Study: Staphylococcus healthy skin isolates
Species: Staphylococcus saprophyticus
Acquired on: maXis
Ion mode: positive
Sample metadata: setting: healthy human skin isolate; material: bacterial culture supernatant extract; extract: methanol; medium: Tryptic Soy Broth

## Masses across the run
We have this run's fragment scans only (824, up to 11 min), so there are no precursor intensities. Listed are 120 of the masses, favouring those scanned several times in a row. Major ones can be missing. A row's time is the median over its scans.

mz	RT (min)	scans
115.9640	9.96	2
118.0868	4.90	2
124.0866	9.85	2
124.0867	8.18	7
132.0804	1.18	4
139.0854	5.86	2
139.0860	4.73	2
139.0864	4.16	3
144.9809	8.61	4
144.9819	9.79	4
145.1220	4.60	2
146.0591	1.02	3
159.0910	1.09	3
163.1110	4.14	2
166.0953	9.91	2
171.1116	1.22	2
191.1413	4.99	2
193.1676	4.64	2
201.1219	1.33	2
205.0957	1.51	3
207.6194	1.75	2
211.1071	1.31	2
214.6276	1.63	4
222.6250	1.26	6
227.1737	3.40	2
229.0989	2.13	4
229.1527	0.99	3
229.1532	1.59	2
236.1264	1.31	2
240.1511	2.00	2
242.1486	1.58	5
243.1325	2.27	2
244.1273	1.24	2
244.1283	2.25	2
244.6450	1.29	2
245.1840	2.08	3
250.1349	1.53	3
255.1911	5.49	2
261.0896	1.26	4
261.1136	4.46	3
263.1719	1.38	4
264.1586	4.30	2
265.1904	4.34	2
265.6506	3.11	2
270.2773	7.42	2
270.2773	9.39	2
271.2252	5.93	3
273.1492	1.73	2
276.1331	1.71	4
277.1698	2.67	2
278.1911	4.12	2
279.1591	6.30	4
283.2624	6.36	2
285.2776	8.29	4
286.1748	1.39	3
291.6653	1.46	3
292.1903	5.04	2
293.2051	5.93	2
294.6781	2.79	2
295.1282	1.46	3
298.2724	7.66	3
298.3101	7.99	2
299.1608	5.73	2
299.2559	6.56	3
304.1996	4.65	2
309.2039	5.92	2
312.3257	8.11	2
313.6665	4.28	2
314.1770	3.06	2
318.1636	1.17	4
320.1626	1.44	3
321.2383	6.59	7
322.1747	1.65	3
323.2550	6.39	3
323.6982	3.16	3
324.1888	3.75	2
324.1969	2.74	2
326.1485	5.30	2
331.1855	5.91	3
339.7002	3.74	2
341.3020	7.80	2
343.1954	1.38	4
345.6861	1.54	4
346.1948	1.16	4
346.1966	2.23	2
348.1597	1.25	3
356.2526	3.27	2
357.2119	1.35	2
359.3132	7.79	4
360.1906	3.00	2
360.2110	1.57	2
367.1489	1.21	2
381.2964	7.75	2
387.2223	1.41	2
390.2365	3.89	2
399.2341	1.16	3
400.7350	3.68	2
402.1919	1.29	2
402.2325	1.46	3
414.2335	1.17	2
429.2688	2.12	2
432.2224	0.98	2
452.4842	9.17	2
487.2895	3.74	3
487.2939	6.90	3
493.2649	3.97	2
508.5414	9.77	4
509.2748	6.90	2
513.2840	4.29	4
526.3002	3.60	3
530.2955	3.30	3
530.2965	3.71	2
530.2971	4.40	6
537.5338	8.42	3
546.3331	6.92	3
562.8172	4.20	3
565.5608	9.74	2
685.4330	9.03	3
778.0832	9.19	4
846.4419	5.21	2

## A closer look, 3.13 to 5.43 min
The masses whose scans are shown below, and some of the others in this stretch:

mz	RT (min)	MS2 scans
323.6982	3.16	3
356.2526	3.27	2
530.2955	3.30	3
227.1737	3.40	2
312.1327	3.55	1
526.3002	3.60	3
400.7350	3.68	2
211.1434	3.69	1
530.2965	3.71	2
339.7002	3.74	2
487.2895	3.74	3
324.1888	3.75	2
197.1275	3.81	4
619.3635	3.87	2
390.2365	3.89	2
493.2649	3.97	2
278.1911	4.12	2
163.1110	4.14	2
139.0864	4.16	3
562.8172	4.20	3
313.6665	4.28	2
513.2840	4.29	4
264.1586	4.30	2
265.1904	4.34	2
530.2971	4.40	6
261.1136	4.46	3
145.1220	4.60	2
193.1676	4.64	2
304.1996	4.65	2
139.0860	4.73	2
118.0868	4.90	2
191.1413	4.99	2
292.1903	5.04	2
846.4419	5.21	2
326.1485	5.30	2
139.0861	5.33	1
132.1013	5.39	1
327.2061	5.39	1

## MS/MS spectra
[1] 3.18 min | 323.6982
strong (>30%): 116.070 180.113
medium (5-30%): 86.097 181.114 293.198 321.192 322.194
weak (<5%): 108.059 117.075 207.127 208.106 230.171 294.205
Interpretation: Small ions: 116.070 C5H10NO2+, 86.097 C5H12N+. No formula scored well. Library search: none.

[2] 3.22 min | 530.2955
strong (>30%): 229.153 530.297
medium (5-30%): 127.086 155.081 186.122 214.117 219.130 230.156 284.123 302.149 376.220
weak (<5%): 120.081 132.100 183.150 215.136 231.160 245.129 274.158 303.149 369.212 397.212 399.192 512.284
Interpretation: Tentatively CCC(C)C(NC(=O)C1CCCN1C(=O)C(Cc1ccccc1)NC(=O)C1CCCN1C(=O)CN)C(=O)O or a related isomer (C27H39N5O6, [M+H]+). Class: Polypeptides.
Annotated peaks: 530.297: C27H40N5O6+ precursor; 284.123: C12H18N3O5+; 229.153: C11H21N2O3+; 214.117: C9H16N3O3+; 186.122: C8H16N3O2+; 155.081: C7H11N2O2+; 127.086: C6H11N2O+
Ranked candidates for C27H39N5O6 [M+H]+: CCC(C)C(NC(=O)C1CCCN1C(=O)C(Cc1ccccc1)NC(=O)C1CCCN1C(=O)CN)C(=O)O, p=29%; CC(C)CC(NC(=O)C1CCCN1C(=O)C(Cc1ccccc1)NC(=O)C1CCCN1C(=O)CN)C(=O)O, p=17%; none of these, p=54%

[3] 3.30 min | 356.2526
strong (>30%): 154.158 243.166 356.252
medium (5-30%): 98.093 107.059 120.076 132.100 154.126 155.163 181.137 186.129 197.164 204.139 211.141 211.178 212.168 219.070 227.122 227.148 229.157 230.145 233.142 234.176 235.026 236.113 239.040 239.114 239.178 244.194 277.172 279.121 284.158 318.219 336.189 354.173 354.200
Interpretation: Composition C18H34N3O4+; not identified further. A better scan would help confirm this.

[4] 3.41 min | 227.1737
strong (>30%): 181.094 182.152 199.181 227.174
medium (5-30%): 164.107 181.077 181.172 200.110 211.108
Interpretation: Composition C12H23N2O2+; not identified further. A better scan would help confirm this.

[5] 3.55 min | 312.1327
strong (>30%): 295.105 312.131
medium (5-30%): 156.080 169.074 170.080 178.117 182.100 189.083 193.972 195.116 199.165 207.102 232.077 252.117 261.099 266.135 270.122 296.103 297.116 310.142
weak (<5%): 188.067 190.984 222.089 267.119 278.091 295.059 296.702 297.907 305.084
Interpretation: Tentative composition C17H18N3O3+.
Annotated peaks: 312.131: C17H18N3O3+ precursor; 296.103: C16H14N3O3+ (CH4 lost); 295.105: C17H15N2O3+ (NH3 lost); 278.091: C16H12N3O2+; 270.122: C15H16N3O2+ (C2H2O lost); 232.077: C16H10NO+; 207.102: C12H15O3+; 195.116: C15H15+; 170.080: C8H12NO3+; 169.074: C11H9N2+; 156.080: C11H10N+

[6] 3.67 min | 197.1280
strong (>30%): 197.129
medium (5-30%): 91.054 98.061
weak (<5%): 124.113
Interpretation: Ion C10H17N2O2+, likely [M+H]+ of C10H16N2O2; structure open.
Annotated peaks: 197.129: C10H17N2O2+ precursor; 124.113: C8H14N+ (C2H3NO2 lost); 98.061: C5H8NO+ (C5H9NO lost); 91.054: C7H7+
Ranked candidates for C10H16N2O2 [M+H]+: Akodionine, CC(C)C1NC(=O)N2C(=O)CCCC12, p=12%; none of these, p=88%

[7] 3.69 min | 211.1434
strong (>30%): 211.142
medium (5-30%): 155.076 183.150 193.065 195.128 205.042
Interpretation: Ion C11H19N2O2+, likely [M+H]+ of C11H18N2O2; structure open.

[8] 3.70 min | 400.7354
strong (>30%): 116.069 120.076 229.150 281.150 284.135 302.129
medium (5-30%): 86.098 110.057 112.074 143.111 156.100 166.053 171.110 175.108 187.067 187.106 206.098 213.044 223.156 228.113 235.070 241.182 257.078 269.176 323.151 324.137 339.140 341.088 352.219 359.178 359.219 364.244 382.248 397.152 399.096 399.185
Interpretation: Small ions: 116.069 C5H10NO2+, 86.098 C5H12N+. Often a marker: 86.098 (leucine or isoleucine immonium); isomers are possible. No formula scored well. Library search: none.

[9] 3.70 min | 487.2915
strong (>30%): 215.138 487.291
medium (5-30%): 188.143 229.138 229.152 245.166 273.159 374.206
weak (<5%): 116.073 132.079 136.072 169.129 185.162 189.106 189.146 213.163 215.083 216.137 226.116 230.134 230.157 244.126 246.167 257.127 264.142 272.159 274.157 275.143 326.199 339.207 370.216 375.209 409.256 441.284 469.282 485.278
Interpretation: Tentative composition C26H39N4O5+.
Annotated peaks: 487.291: C26H39N4O5+ precursor; 469.282: C26H37N4O4+ (H2O lost); 441.284: C25H37N4O3+ (CH2O2 lost); 374.206: C20H28N3O4+; 339.207: C21H27N2O2+; 274.157: C15H20N3O2+; 273.159: C16H21N2O2+; 272.159: C12H22N3O4+; 257.127: C15H17N2O2+; 245.166: C15H21N2O+; 229.152: C11H21N2O3+; 226.116: C10H16N3O3+; 216.137: C14H18NO+; 215.138: C10H19N2O3+; 188.143: C13H18N+

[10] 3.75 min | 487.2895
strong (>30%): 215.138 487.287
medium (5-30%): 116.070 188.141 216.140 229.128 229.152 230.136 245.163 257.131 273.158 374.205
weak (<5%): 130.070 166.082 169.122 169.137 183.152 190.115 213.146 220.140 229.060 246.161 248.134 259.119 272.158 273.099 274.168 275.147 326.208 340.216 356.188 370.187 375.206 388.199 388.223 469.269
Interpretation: Ion C26H39N4O5+, likely [M+H]+ of C26H38N4O5; structure open.
Annotated peaks: 487.287: C26H39N4O5+ precursor; 388.223: C21H30N3O4+ (C5H9NO lost); 374.205: C20H28N3O4+; 246.161: C14H20N3O+; 230.136: C11H20NO4+; 229.128: C9H17N4O3+; 215.138: C10H19N2O3+; 166.082: C4H12N3O4+; 116.070: C5H10NO2+

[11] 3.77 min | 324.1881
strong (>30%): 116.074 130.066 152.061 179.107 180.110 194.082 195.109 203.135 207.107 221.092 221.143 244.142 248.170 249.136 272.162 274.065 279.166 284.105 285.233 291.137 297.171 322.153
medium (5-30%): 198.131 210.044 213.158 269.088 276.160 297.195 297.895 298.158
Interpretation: Tentative composition C16H26N3O4+. A better scan would help confirm this.

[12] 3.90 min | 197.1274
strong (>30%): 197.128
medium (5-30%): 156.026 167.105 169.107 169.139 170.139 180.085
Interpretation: Tentative composition C10H17N2O2+. A better scan would help confirm this.

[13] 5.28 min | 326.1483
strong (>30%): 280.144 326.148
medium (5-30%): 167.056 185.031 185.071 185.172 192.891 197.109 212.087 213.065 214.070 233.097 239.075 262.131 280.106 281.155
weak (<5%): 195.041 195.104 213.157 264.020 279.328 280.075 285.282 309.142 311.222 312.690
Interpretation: Ion C18H20N3O3+, likely [M+H]+ of C18H19N3O3; structure open. A better scan would help confirm this.
Annotated peaks: 326.148: C18H20N3O3+ precursor; 280.144: C17H18N3O+ (CH2O2 lost); 280.106: C16H14N3O2+ (C2H6O lost); 233.097: C17H13O+ (CH7N3O2 lost); 213.065: C12H9N2O2+; 197.109: C13H13N2+; 185.071: C11H9N2O+

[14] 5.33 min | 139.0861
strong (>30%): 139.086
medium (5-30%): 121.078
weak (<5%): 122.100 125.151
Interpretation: Composition C7H11N2O+; not identified further. A better scan would help confirm this.

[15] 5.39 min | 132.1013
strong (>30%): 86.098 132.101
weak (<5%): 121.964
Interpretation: Ion C6H14NO2+, likely [M+H]+ of C6H13NO2; structure open.
Annotated peaks: 132.101: C6H14NO2+ precursor; 86.098: C5H12N+ (CH2O2 lost)
Ranked candidates for C6H13NO2 [M+H]+: Leucine, CC(C)CC(N)C(=O)O, p=28%; Isoleucine, CCC(C)C(N)C(=O)O, p=7%; none of these, p=65%

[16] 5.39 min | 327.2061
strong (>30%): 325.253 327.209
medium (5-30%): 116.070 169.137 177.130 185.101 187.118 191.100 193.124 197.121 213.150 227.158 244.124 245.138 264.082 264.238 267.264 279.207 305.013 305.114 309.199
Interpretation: Mass differences fit H2O to 309.199. Small ions: 116.070 C5H10NO2+. No formula scored well. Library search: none.

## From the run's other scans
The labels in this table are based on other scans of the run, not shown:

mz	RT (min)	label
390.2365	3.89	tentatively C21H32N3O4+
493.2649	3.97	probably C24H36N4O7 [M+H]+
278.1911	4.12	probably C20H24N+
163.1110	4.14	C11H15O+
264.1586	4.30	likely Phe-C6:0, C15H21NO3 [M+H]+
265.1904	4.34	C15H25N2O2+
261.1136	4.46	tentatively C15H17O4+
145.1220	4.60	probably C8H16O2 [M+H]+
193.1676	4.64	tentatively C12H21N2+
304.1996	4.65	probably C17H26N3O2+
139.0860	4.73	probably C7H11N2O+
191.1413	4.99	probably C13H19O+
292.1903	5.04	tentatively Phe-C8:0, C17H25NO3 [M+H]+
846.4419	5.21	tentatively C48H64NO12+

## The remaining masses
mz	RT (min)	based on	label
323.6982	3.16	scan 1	no label
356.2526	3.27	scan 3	probably C18H34N3O4+
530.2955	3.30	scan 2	tentatively CCC(C)C(NC(=O)C1CCCN1C(=O)C(Cc1ccccc1)NC(=O)C1CCCN1C(=O)CN)C(=O)O or an isomer, C27H39N5O6 [M+H]+
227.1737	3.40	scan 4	probably C12H23N2O2+
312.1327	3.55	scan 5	tentatively C17H18N3O3+
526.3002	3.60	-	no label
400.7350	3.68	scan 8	no label
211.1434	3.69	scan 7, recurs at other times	probably C11H18N2O2 [M+H]+ (perhaps background, or a peak's tail)
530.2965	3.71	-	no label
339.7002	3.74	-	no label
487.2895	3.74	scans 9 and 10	probably C26H38N4O5 [M+H]+
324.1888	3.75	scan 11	tentatively C16H26N3O4+
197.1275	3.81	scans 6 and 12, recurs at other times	probably C10H16N2O2 [M+H]+ (perhaps background, or a peak's tail)
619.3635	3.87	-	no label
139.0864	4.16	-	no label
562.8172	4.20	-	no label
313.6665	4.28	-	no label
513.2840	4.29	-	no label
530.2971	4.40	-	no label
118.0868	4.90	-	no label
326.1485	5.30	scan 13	probably C18H19N3O3 [M+H]+
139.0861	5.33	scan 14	probably C7H11N2O+
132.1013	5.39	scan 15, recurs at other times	probably C6H13NO2 [M+H]+ (perhaps background, or a peak's tail)
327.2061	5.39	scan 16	no label